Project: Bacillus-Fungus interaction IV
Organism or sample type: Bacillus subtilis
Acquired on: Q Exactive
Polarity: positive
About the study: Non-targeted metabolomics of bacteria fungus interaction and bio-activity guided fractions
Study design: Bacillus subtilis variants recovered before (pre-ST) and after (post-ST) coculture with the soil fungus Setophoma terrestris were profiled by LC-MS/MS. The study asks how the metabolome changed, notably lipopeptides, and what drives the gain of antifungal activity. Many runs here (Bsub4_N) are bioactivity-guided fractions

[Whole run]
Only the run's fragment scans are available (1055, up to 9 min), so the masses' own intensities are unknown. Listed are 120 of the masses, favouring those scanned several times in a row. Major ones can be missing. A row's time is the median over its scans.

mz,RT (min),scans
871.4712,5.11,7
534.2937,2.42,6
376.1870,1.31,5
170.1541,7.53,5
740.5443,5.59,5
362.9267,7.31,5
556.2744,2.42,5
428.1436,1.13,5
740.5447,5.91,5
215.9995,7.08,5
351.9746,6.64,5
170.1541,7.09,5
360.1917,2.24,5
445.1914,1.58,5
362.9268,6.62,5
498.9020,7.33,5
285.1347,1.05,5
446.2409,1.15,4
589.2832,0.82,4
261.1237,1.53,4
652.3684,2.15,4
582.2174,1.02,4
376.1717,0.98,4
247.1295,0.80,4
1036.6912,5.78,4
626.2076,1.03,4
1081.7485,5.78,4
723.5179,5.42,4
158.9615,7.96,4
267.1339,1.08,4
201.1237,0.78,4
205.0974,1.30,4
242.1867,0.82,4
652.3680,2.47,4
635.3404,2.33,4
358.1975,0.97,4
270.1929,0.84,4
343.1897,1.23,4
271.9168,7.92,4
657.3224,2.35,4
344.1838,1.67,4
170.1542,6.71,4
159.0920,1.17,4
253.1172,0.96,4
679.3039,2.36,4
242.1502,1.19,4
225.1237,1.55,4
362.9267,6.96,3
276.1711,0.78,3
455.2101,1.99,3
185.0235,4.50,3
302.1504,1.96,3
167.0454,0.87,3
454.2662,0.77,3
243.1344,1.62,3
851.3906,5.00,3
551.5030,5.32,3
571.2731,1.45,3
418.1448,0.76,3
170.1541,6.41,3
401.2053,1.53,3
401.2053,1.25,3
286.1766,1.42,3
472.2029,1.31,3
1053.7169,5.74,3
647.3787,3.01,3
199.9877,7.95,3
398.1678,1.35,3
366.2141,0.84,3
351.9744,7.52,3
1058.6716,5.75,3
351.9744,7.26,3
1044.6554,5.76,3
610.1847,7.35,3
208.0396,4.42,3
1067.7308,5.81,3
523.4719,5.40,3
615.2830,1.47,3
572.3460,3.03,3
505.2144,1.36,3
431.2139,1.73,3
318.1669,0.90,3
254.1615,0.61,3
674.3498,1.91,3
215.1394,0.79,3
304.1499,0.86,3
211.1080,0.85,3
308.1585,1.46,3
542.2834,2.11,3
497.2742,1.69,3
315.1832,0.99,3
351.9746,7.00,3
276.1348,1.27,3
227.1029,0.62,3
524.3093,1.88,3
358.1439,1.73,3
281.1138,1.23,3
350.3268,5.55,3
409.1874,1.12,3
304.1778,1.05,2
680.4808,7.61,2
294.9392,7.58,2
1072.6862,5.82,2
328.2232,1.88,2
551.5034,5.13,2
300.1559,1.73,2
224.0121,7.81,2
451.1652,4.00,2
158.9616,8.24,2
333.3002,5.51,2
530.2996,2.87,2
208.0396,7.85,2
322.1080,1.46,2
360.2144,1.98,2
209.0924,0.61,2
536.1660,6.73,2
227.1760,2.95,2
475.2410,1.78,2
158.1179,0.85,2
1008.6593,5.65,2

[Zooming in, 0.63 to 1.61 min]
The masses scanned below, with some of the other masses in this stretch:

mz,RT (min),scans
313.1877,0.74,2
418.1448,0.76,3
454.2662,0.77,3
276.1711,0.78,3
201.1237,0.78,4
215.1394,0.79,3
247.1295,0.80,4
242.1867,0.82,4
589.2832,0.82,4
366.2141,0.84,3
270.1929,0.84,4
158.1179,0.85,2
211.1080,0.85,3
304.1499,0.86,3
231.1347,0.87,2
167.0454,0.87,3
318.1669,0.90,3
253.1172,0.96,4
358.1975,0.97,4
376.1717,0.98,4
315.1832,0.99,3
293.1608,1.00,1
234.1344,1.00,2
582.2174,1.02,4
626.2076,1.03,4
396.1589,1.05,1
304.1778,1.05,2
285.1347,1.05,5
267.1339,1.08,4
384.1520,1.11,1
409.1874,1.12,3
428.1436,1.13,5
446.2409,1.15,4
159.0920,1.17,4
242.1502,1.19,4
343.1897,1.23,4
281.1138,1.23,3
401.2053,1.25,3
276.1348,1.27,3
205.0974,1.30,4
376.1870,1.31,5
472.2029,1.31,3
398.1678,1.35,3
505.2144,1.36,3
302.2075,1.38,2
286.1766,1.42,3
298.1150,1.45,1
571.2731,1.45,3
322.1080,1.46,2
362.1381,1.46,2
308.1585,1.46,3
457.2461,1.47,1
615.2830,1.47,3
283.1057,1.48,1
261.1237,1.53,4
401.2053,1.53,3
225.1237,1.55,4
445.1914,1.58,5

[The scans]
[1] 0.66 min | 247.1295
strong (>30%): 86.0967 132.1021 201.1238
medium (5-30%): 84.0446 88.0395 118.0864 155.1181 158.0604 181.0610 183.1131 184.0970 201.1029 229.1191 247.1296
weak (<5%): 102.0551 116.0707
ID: Ion C10H19N2O5+, likely [M+H]+ of C10H18N2O5; structure open. Confidence 0.94.
Chance of each structure for C10H18N2O5 [M+H]+:
- beta-Aspartylleucine, CC(C)CC(NC(=O)CC(N)C(=O)O)C(=O)O, p=43%
- Asp-Ile, CCC(C)C(NC(=O)C(N)CC(=O)O)C(=O)O, p=3%
- other, p=54%
Fragment ions:
- 84.0446: C4H6NO+
- 86.0967: C5H12N+
- 88.0395: C3H6NO2+
- 118.0864: C5H12NO2+
- 132.1021: C6H14NO2+
- 155.1181: C8H15N2O+ (C2H4O4 lost)
- 158.0604: C10H8NO+
- 181.0610: C8H9N2O3+
- 183.1131: C9H15N2O2+ (CH2O2 + H2O lost)
- 184.0970: C9H14NO3+ (CH5NO2 lost)
- 201.1238: C9H17N2O3+ (CH2O2 lost)
- 229.1191: C10H17N2O4+ (H2O lost)
- 247.1296: C10H19N2O5+ precursor

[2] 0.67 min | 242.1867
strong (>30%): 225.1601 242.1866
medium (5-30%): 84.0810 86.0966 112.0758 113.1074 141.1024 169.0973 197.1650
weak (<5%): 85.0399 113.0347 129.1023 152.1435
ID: Ion C12H24N3O2+, likely [M+H]+ of C12H23N3O2; structure open. Confidence 0.74.
Chance of each structure for C12H23N3O2 [M+H]+:
- 3-(4-aminobutyl)-6-(2-methylpropyl)piperazine-2,5-dione, CC(C)CC1NC(=O)C(CCCCN)NC1=O, p=40%
- 3-(4-aminobutyl)-6-[(2S)-butan-2-yl]piperazine-2,5-dione, CCC(C)C1NC(=O)C(CCCCN)NC1=O (in silico), p=10%
- other, p=50%
Fragment ions:
- 84.0810: C5H10N+
- 85.0399: C3H5N2O+
- 86.0966: C5H12N+
- 112.0758: C6H10NO+
- 113.1074: C6H13N2+
- 129.1023: C6H13N2O+
- 141.1024: C7H13N2O+
- 169.0973: C8H13N2O2+ (C4H11N lost)
- 197.1650: C11H21N2O+ (CH3NO lost)
- 225.1601: C12H21N2O2+ (NH3 lost)
- 242.1866: C12H24N3O2+ precursor

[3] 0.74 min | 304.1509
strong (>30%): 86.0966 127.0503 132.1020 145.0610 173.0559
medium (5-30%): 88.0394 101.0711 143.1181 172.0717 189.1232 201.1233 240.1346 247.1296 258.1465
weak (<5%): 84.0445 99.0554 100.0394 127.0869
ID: Ion C12H22N3O6+, likely [M+H]+ of C12H21N3O6; structure open. Confidence 0.98. Class: Polypeptides.
Chance of each structure for C12H21N3O6 [M+H]+:
- Asp-Gly-Leu, CC(C)CC(NC(=O)CNC(=O)C(N)CC(=O)O)C(=O)O, p=16%
- Asp-Gly-Ile, CCC(C)C(NC(=O)CNC(=O)C(N)CC(=O)O)C(=O)O, p=9%
- other, p=75%
Fragment ions:
- 86.0966: C5H12N+
- 88.0394: C3H6NO2+
- 100.0394: C4H6NO2+
- 101.0711: C4H9N2O+
- 127.0503: C5H7N2O2+
- 132.1020: C6H14NO2+
- 143.1181: C7H15N2O+
- 145.0610: C5H9N2O3+
- 172.0717: C6H10N3O3+
- 173.0559: C6H9N2O4+
- 189.1232: C8H17N2O3+
- 201.1233: C9H17N2O3+
- 240.1346: C11H18N3O3+ (CH2O2 + H2O lost)
- 247.1296: C10H19N2O5+ (C2H3NO lost)

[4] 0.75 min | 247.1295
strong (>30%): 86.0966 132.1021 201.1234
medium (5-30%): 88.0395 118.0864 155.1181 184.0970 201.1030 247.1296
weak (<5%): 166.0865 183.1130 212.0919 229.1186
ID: The ion is C10H19N2O5+. Confidence 1.00.
Fragment ions:
- 86.0966: C5H12N+
- 88.0395: C3H6NO2+
- 118.0864: C5H12NO2+
- 132.1021: C6H14NO2+
- 155.1181: C8H15N2O+ (C2H4O4 lost)
- 183.1130: C9H15N2O2+ (CH2O2 + H2O lost)
- 184.0970: C9H14NO3+ (CH5NO2 lost)
- 201.1234: C9H17N2O3+ (CH2O2 lost)
- 229.1186: C10H17N2O4+ (H2O lost)
- 247.1296: C10H19N2O5+ precursor

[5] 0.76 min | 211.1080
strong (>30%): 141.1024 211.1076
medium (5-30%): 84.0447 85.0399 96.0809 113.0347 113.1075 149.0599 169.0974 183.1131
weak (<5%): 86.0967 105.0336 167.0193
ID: The ion is C10H15N2O3+. Confidence 0.96. Class: Carboxylic acids and derivatives.
Fragment ions:
- 84.0447: C4H6NO+
- 85.0399: C3H5N2O+
- 96.0809: C6H10N+
- 105.0336: C7H5O+
- 113.0347: C4H5N2O2+ (C6H10O lost)
- 113.1075: C6H13N2+ (C4H2O3 lost)
- 141.1024: C7H13N2O+ (C3H2O2 lost)
- 149.0599: C9H9O2+ (CH6N2O lost)
- 169.0974: C8H13N2O2+ (C2H2O lost)
- 183.1131: C9H15N2O2+ (CO lost)
- 211.1076: C10H15N2O3+ precursor

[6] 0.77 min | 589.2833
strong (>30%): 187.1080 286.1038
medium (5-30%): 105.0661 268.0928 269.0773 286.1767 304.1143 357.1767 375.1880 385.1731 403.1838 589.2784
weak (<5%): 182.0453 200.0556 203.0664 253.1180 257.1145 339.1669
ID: Ion C24H41N6O11+, likely [M+H]+ of C24H40N6O11; structure open. Confidence 0.92. Class: Carboxylic acids and derivatives.
Chance of each structure for C24H40N6O11 [M+H]+:
- CC(NC(=O)C1CCCN1C(=O)C(NC(=O)C(NC(=O)C(CC(=O)O)NC(=O)C(N)CO)C(C)O)C(C)C)C(=O)O (in silico), p=11%
- other, p=89%
Fragment ions:
- 105.0661: C3H9N2O2+
- 187.1080: C8H15N2O3+
- 200.0556: C8H10NO5+
- 203.0664: C7H11N2O5+
- 268.0928: C11H14N3O5+
- 286.1038: C11H16N3O6+
- 286.1767: C13H24N3O4+
- 304.1143: C11H18N3O7+
- 385.1731: C16H25N4O7+
- 403.1838: C16H27N4O8+
- 589.2784: C24H41N6O11+ precursor

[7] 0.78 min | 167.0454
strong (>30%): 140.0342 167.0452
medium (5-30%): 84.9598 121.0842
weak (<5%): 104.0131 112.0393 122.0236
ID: Ion C7H7N2O3+, likely [M+H]+ of C7H6N2O3; structure open. Confidence 0.97. Class: Pyridines and derivatives.
Chance of each structure for C7H6N2O3 [M+H]+:
- 6-carbamoylpyridine-2-carboxylic acid, NC(=O)c1cccc(C(=O)O)n1, p=14%
- 2-carbamoylpyridine-4-carboxylic acid, NC(=O)c1cc(C(=O)O)ccn1, p=5%
- other, p=81%
Fragment ions:
- 140.0342: C6H6NO3+ (HCN lost)
- 167.0452: C7H7N2O3+ precursor

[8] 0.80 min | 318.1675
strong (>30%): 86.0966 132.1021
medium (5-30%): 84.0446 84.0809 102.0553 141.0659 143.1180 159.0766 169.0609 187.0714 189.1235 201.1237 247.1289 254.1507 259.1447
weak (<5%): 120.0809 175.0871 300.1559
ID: Ion C13H24N3O6+, likely [M+H]+ of C13H23N3O6; structure open. Confidence 0.98.
Chance of each structure for C13H23N3O6 [M+H]+:
- Glu-Gly-Ile, CCC(C)C(NC(=O)CNC(=O)C(N)CCC(=O)O)C(=O)O, p=6%
- Glu-Gly-Leu, CC(C)CC(NC(=O)CNC(=O)C(N)CCC(=O)O)C(=O)O, p=5%
- other, p=89%
Fragment ions:
- 84.0446: C4H6NO+
- 84.0809: C5H10N+
- 86.0966: C5H12N+
- 102.0553: C4H8NO2+
- 132.1021: C6H14NO2+
- 141.0659: C6H9N2O2+
- 143.1180: C7H15N2O+
- 159.0766: C6H11N2O3+
- 169.0609: C7H9N2O3+
- 187.0714: C7H11N2O4+
- 189.1235: C8H17N2O3+
- 201.1237: C9H17N2O3+
- 247.1289: C10H19N2O5+ (C3H5NO lost)
- 254.1507: C12H20N3O3+ (CH2O2 + H2O lost)

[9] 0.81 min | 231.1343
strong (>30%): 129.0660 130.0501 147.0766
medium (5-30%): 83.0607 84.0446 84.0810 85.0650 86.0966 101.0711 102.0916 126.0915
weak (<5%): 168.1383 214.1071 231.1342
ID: Ion C10H19N2O4+, likely [M+H]+ of C10H18N2O4; structure open. Confidence 0.99. Class: Carboxylic acids and derivatives.
Chance of each structure for C10H18N2O4 [M+H]+:
- valerylglutamine, CCCCC(=O)NC(CCC(N)=O)C(=O)O, p=29%
- isovalerylglutamine, CC(C)CC(=O)NC(CCC(N)=O)C(=O)O, p=10%
- other, p=61%
Fragment ions:
- 83.0607: C4H7N2+
- 84.0446: C4H6NO+
- 84.0810: C5H10N+
- 85.0650: C5H9O+
- 86.0966: C5H12N+
- 101.0711: C4H9N2O+
- 102.0916: C5H12NO+
- 126.0915: C7H12NO+
- 129.0660: C5H9N2O2+
- 130.0501: C5H8NO3+
- 147.0766: C5H11N2O3+ (C5H8O lost)
- 231.1342: C10H19N2O4+ precursor

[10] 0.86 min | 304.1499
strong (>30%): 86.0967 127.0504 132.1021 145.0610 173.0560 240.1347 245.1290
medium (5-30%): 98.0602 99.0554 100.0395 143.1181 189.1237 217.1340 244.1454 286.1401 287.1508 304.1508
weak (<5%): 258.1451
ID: Ion C12H22N3O6+, likely [M+H]+ of C12H21N3O6; structure open. Confidence 0.97. Class: Polypeptides.
Chance of each structure for C12H21N3O6 [M+H]+:
- Asp-Gly-Leu, CC(C)CC(NC(=O)CNC(=O)C(N)CC(=O)O)C(=O)O, p=16%
- Asp-Gly-Ile, CCC(C)C(NC(=O)CNC(=O)C(N)CC(=O)O)C(=O)O, p=9%
- other, p=75%
Fragment ions:
- 86.0967: C5H12N+
- 98.0602: C5H8NO+
- 99.0554: C4H7N2O+
- 100.0395: C4H6NO2+
- 127.0504: C5H7N2O2+
- 132.1021: C6H14NO2+
- 143.1181: C7H15N2O+
- 145.0610: C5H9N2O3+
- 173.0560: C6H9N2O4+
- 189.1237: C8H17N2O3+
- 240.1347: C11H18N3O3+ (CH2O2 + H2O lost)
- 258.1451: C11H20N3O4+ (CH2O2 lost)
- 286.1401: C12H20N3O5+ (H2O lost)
- 304.1508: C12H22N3O6+ precursor

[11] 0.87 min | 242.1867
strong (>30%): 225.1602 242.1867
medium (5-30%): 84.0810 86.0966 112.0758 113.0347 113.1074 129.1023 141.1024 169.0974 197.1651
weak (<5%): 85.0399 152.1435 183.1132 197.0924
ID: Ion C12H24N3O2+, likely [M+H]+ of C12H23N3O2; structure open. Confidence 0.74.
Chance of each structure for C12H23N3O2 [M+H]+:
- 3-(4-aminobutyl)-6-(2-methylpropyl)piperazine-2,5-dione, CC(C)CC1NC(=O)C(CCCCN)NC1=O, p=40%
- 3-(4-aminobutyl)-6-[(2S)-butan-2-yl]piperazine-2,5-dione, CCC(C)C1NC(=O)C(CCCCN)NC1=O (in silico), p=10%
- other, p=50%
Fragment ions:
- 84.0810: C5H10N+
- 85.0399: C3H5N2O+
- 86.0966: C5H12N+
- 112.0758: C6H10NO+
- 113.0347: C4H5N2O2+
- 113.1074: C6H13N2+
- 129.1023: C6H13N2O+
- 141.1024: C7H13N2O+
- 169.0974: C8H13N2O2+ (C4H11N lost)
- 197.1651: C11H21N2O+ (CH3NO lost)
- 225.1602: C12H21N2O2+ (NH3 lost)
- 242.1867: C12H24N3O2+ precursor

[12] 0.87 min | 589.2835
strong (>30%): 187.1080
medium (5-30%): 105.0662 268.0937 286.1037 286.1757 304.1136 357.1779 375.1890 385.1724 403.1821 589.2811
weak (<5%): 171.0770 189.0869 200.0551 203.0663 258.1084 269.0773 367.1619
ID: Ion C24H41N6O11+, likely [M+H]+ of C24H40N6O11; structure open. Confidence 0.93. Class: Carboxylic acids and derivatives.
Chance of each structure for C24H40N6O11 [M+H]+:
- CC(NC(=O)C1CCCN1C(=O)C(NC(=O)C(NC(=O)C(CC(=O)O)NC(=O)C(N)CO)C(C)O)C(C)C)C(=O)O (in silico), p=11%
- other, p=89%
Fragment ions:
- 105.0662: C3H9N2O2+
- 187.1080: C8H15N2O3+
- 268.0937: C11H14N3O5+
- 286.1037: C11H16N3O6+
- 286.1757: C13H24N3O4+
- 357.1779: C15H25N4O6+
- 403.1821: C16H27N4O8+
- 589.2811: C24H41N6O11+ precursor

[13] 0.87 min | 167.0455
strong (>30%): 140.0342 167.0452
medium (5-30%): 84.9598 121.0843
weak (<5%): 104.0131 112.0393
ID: Ion C7H7N2O3+, likely [M+H]+ of C7H6N2O3; structure open. Confidence 0.99. Class: Pyridines and derivatives.
Chance of each structure for C7H6N2O3 [M+H]+:
- 6-carbamoylpyridine-2-carboxylic acid, NC(=O)c1cccc(C(=O)O)n1, p=12%
- 2-carbamoylpyridine-4-carboxylic acid, NC(=O)c1cc(C(=O)O)ccn1, p=8%
- other, p=80%
Fragment ions:
- 140.0342: C6H6NO3+ (HCN lost)
- 167.0452: C7H7N2O3+ precursor

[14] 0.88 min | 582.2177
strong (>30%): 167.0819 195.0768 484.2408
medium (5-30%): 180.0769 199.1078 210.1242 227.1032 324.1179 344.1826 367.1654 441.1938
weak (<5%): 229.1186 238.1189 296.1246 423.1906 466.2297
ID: Ion C21H37N5O12P+, likely [M+H]+ of C21H36N5O12P; structure open. Confidence 0.93.
Fragment ions:
- 167.0819: C8H11N2O2+
- 180.0769: C8H10N3O2+
- 195.0768: C9H11N2O3+
- 199.1078: C9H15N2O3+
- 210.1242: C10H16N3O2+
- 227.1032: C10H15N2O4+
- 229.1186: C10H17N2O4+
- 423.1906: C17H32N2O8P+
- 484.2408: C21H34N5O8+ (H3PO4 lost)

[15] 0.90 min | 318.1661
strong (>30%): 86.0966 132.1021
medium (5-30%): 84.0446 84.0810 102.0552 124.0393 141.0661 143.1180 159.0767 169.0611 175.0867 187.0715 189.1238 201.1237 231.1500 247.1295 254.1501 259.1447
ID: Ion C13H24N3O6+, likely [M+H]+ of C13H23N3O6; structure open. Confidence 0.98. Class: Carboxylic acids and derivatives.
Chance of each structure for C13H23N3O6 [M+H]+:
- Glu-Gly-Leu, CC(C)CC(NC(=O)CNC(=O)C(N)CCC(=O)O)C(=O)O, p=16%
- Glu-Gly-Ile, CCC(C)C(NC(=O)CNC(=O)C(N)CCC(=O)O)C(=O)O, p=8%
- other, p=76%
Fragment ions:
- 84.0446: C4H6NO+
- 84.0810: C5H10N+
- 86.0966: C5H12N+
- 102.0552: C4H8NO2+
- 124.0393: C6H6NO2+
- 132.1021: C6H14NO2+
- 141.0661: C6H9N2O2+
- 143.1180: C7H15N2O+
- 159.0767: C6H11N2O3+
- 169.0611: C7H9N2O3+
- 175.0867: C10H11N2O+
- 187.0715: C7H11N2O4+
- 189.1238: C8H17N2O3+
- 201.1237: C9H17N2O3+
- 247.1295: C10H19N2O5+ (C3H5NO lost)
- 254.1501: C12H20N3O3+ (CH2O2 + H2O lost)

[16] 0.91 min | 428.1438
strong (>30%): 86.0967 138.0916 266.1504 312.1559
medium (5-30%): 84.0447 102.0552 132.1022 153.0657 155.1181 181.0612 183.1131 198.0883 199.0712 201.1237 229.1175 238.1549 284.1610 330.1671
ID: Ion C14H27N3O10P+, likely [M+H]+ of C14H26N3O10P; structure open. Confidence 0.98.
Chance of each structure for C14H26N3O10P [M+H]+:
- CCC(C)C(NC(=O)C(COP(=O)(O)O)NC(=O)C(N)CCC(=O)O)C(=O)O (in silico), p=10%
- CC(C)CC(NC(=O)C(COP(=O)(O)O)NC(=O)C(N)CCC(=O)O)C(=O)O (in silico), p=6%
- other, p=84%
Fragment ions:
- 84.0447: C4H6NO+
- 86.0967: C5H12N+
- 102.0552: C4H8NO2+
- 132.1022: C6H14NO2+
- 138.0916: C8H12NO+
- 153.0657: C7H9N2O2+
- 155.1181: C8H15N2O+
- 181.0612: C8H9N2O3+
- 183.1131: C9H15N2O2+
- 199.0712: C8H11N2O4+
- 201.1237: C9H17N2O3+
- 229.1175: C10H17N2O4+
- 238.1549: C12H20N3O2+
- 266.1504: C13H20N3O3+
- 284.1610: C13H22N3O4+
- 312.1559: C12H27NO6P+
- 330.1671: C14H24N3O6+ (H3PO4 lost)

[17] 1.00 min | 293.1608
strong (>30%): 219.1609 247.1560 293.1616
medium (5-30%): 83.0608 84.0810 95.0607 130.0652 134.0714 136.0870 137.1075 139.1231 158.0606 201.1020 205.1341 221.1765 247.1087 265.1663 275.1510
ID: Losses from the precursor: CH2O2 to 247.1560, C2H2O3 to 219.1609. Candidate ion formulas, none certain: C14H21N4O3+ 0.89. The first would be C14H20N4O3 as [M+H]+. Under C14H21N4O3+: fragments: 275.1510 C14H19N4O2+, 265.1663 C13H21N4O2+, 247.1560 C13H19N4O+, 247.1087 C13H15N2O3+, 221.1765 C12H21N4+, 219.1609 C12H19N4+, 205.1341 C12H17N2O+, 201.1020 C12H13N2O+, 158.0606 C10H8NO+, 139.1231 C8H15N2+, 137.1075 C8H13N2+, 136.0870 C7H10N3+, 134.0714 C7H8N3+, 130.0652 C9H8N+, 95.0607 C5H7N2+, 84.0810 C5H10N+, 83.0608 C4H7N2+. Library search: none.

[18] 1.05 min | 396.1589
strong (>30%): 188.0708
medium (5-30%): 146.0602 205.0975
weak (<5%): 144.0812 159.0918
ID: Candidate ion formulas, none certain: C18H26N3O5S+ 0.79. The first would be C18H25N3O5S as [M+H]+. Under C18H26N3O5S+: peaks explained: 205.0975 C11H13N2O2+, 188.0708 C11H10NO2+, 146.0602 C9H8NO+. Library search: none.

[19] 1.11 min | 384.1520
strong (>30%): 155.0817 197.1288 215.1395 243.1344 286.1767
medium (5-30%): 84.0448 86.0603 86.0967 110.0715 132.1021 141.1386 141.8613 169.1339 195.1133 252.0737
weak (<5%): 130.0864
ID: Low-mass fragments fit 169.1339 C9H17N2O+, 155.0817 C7H11N2O2+, 141.1386 C8H17N2+, 132.1021 C6H14NO2+, 110.0715 C5H8N3+, 86.0967 C5H12N+, 86.0603 C4H8NO+, 84.0448 C4H6NO+. No formula scored well. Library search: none.

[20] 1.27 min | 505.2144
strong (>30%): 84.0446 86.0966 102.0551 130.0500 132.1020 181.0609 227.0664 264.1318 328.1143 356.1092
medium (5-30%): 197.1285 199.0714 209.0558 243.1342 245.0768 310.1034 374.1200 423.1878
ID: Ion C20H33N4O11+, likely [M+H]+ of C20H32N4O11; structure open. This scan alone may not settle the call. Confidence 0.89.
Fragment ions:
- 84.0446: C4H6NO+
- 86.0966: C5H12N+
- 102.0551: C4H8NO2+
- 130.0500: C5H8NO3+
- 132.1020: C6H14NO2+
- 181.0609: C8H9N2O3+
- 197.1285: C10H17N2O2+
- 199.0714: C8H11N2O4+
- 209.0558: C9H9N2O4+
- 227.0664: C9H11N2O5+
- 243.1342: C11H19N2O4+
- 245.0768: C9H13N2O6+
- 310.1034: C13H16N3O6+
- 328.1143: C13H18N3O7+
- 356.1092: C14H18N3O8+
- 374.1200: C14H20N3O9+

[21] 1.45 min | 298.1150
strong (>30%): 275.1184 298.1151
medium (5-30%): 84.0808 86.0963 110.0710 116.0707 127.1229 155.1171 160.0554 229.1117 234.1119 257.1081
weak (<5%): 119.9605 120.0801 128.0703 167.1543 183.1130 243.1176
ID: Low-mass fragments fit 127.1229 C7H15N2+, 116.0707 C5H10NO2+, 110.0710 C5H8N3+, 86.0963 C5H12N+, 84.0808 C5H10N+. No formula scored well. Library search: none.

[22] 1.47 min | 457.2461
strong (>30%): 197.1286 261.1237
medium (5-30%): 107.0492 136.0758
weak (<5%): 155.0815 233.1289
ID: [M+H]+ of C24H32N4O5; a weak lead is Mabetailiamide, CC(C)C1NC(=O)C2CCCN2C(=O)C(Cc2ccc(O)cc2)NC(=O)C2CCCN2C1=O or something close to it. Confidence 0.60. Class: Carboxylic acids and derivatives.
Fragment ions:
- 107.0492: C7H7O+
- 136.0758: C8H10NO+
- 155.0815: C7H11N2O2+
- 197.1286: C10H17N2O2+
- 233.1289: C13H17N2O2+
- 261.1237: C14H17N2O3+

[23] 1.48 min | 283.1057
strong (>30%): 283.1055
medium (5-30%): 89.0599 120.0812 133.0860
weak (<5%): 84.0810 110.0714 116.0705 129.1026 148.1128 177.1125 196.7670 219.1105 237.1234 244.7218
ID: Ion C14H16N2NaO3+, likely [M+Na]+ of C14H16N2O3; structure open. Confidence 0.83. Class: Carboxylic acids and derivatives.
Fragment ions:
- 84.0810: C5H10N+
- 116.0705: C5H10NO2+
- 120.0812: C8H10N+
- 129.1026: C6H13N2O+
- 148.1128: C10H14N+
- 283.1055: C14H16N2NaO3+ precursor

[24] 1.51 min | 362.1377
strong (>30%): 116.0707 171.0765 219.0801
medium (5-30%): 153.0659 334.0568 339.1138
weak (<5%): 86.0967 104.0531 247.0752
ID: [M+H]+ of C14H23N3O6S; a weak lead is Asp-Met-Pro, CSCCC(NC(=O)C(N)CC(=O)O)C(=O)N1CCCC1C(=O)O or something close to it. Confidence 0.53. Class: Carboxylic acids and derivatives.
Chance of each structure for C14H23N3O6S [M+H]+:
- Asp-Met-Pro, CSCCC(NC(=O)C(N)CC(=O)O)C(=O)N1CCCC1C(=O)O, p=41%
- Met-Asp-Pro, CSCCC(N)C(=O)NC(CC(=O)O)C(=O)N1CCCC1C(=O)O, p=4%
- other, p=55%
Fragment ions:
- 86.0967: C5H12N+
- 104.0531: C4H10NS+
- 116.0707: C5H10NO2+
- 153.0659: C7H9N2O2+
- 171.0765: C7H11N2O3+
- 219.0801: C8H15N2O3S+
- 247.0752: C9H15N2O4S+

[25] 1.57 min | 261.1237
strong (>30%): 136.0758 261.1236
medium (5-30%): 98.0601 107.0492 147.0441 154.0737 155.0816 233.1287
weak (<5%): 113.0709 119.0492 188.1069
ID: Comes out with scan 23, and the two masses fit one molecule, C14H16N2O3, as [M+Na]+ there and [M+H]+ here. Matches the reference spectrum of cyclo(tyrosyl-prolyl). Formula C14H16N2O3, ion [M+H]+, structure O=C1C(Cc2ccc(O)cc2)N=C(O)C2CCCN12. (Organic acids and derivatives / Carboxylic acids and derivatives).
Fragment ions:
- 98.0601: C5H8NO+
- 107.0492: C7H7O+ hydroxybenzyl
- 113.0709: C5H9N2O+
- 119.0492: C8H7O+
- 136.0758: C8H10NO+ tyrosine immonium
- 147.0441: C9H7O2+
- 155.0816: C7H11N2O2+ from *C1N=C(O)C2CCCN2C1=O
- 188.1069: C12H14NO+ (C2H3NO2 lost)
- 233.1287: C13H17N2O2+ (CO lost)
- 261.1236: C14H17N2O3+ precursor

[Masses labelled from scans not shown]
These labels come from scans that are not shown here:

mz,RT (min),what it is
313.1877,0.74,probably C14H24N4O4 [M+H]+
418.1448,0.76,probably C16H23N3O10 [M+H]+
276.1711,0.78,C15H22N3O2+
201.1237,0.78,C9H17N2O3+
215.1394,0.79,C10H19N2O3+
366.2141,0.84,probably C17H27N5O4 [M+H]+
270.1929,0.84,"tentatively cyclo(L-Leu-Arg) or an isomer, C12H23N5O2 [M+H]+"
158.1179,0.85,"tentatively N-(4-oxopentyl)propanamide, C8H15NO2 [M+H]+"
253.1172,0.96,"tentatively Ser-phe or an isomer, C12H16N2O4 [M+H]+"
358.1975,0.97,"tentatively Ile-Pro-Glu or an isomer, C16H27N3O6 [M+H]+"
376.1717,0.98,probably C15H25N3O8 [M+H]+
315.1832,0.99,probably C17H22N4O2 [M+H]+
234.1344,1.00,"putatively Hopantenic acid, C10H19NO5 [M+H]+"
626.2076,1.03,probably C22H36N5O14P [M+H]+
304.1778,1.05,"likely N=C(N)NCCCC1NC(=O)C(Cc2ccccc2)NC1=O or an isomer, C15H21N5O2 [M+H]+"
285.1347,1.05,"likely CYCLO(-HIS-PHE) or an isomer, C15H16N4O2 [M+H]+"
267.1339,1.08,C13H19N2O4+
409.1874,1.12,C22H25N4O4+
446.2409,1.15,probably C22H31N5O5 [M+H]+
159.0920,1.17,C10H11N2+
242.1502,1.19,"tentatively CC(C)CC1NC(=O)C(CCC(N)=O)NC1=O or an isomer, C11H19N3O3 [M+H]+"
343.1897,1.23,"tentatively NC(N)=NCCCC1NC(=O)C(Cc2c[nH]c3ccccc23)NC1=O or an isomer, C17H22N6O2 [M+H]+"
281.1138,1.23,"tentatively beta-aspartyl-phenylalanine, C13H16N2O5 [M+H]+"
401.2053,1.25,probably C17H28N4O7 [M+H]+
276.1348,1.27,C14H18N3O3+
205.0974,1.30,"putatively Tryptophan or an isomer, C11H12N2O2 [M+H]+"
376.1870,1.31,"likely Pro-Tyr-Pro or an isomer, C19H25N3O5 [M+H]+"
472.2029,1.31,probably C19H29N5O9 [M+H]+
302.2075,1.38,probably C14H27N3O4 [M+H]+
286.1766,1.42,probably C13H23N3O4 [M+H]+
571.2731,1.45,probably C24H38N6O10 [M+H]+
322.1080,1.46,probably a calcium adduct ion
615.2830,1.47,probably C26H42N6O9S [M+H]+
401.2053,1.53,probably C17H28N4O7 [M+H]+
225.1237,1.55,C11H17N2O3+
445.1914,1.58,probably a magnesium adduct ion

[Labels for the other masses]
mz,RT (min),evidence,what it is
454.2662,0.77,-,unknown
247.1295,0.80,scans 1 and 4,probably C10H18N2O5 [M+H]+
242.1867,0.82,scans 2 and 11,probably C12H23N3O2 [M+H]+
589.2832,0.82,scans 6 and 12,probably C24H40N6O11 [M+H]+
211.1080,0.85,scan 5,C10H15N2O3+
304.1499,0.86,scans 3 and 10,probably C12H21N3O6 [M+H]+
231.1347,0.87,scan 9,probably C10H18N2O4 [M+H]+
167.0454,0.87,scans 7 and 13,probably C7H6N2O3 [M+H]+
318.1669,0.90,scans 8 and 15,probably C13H23N3O6 [M+H]+
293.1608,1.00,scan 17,unknown
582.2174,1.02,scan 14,probably C21H36N5O12P [M+H]+
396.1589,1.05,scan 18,unknown
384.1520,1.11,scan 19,unknown
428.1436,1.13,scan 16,probably C14H26N3O10P [M+H]+
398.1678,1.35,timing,probably [M+Na]+ of the molecule that gives 376.1870 (likely Pro-Tyr-Pro or an isomer)
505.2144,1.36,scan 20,probably C20H32N4O11 [M+H]+
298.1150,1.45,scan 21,unknown
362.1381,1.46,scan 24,"tentatively Asp-Met-Pro or an isomer, C14H23N3O6S [M+H]+"
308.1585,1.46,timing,probably [M+Na]+ of the molecule that gives 286.1766 (C13H23N3O4)
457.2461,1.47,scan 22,"tentatively Mabetailiamide or an isomer, C24H32N4O5 [M+H]+"
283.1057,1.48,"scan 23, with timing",probably [M+Na]+ of the molecule that gives 261.1237 (putatively cyclo(tyrosyl-prolyl))
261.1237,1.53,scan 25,"putatively cyclo(tyrosyl-prolyl), C14H16N2O3 [M+H]+"

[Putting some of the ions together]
- At 1.31 min, 2 masses probably come from one molecule, likely Pro-Tyr-Pro or an isomer (C19H25N3O5): 376.1870 [M+H]+ and 398.1678 [M+Na]+.
- At 1.42 min, 2 masses probably come from one molecule, C13H23N3O4: 286.1766 [M+H]+ and 308.1585 [M+Na]+.
- At 1.53 min, 2 masses probably come from one molecule, putatively cyclo(tyrosyl-prolyl) (C14H16N2O3): 261.1237 [M+H]+ and 283.1057 [M+Na]+.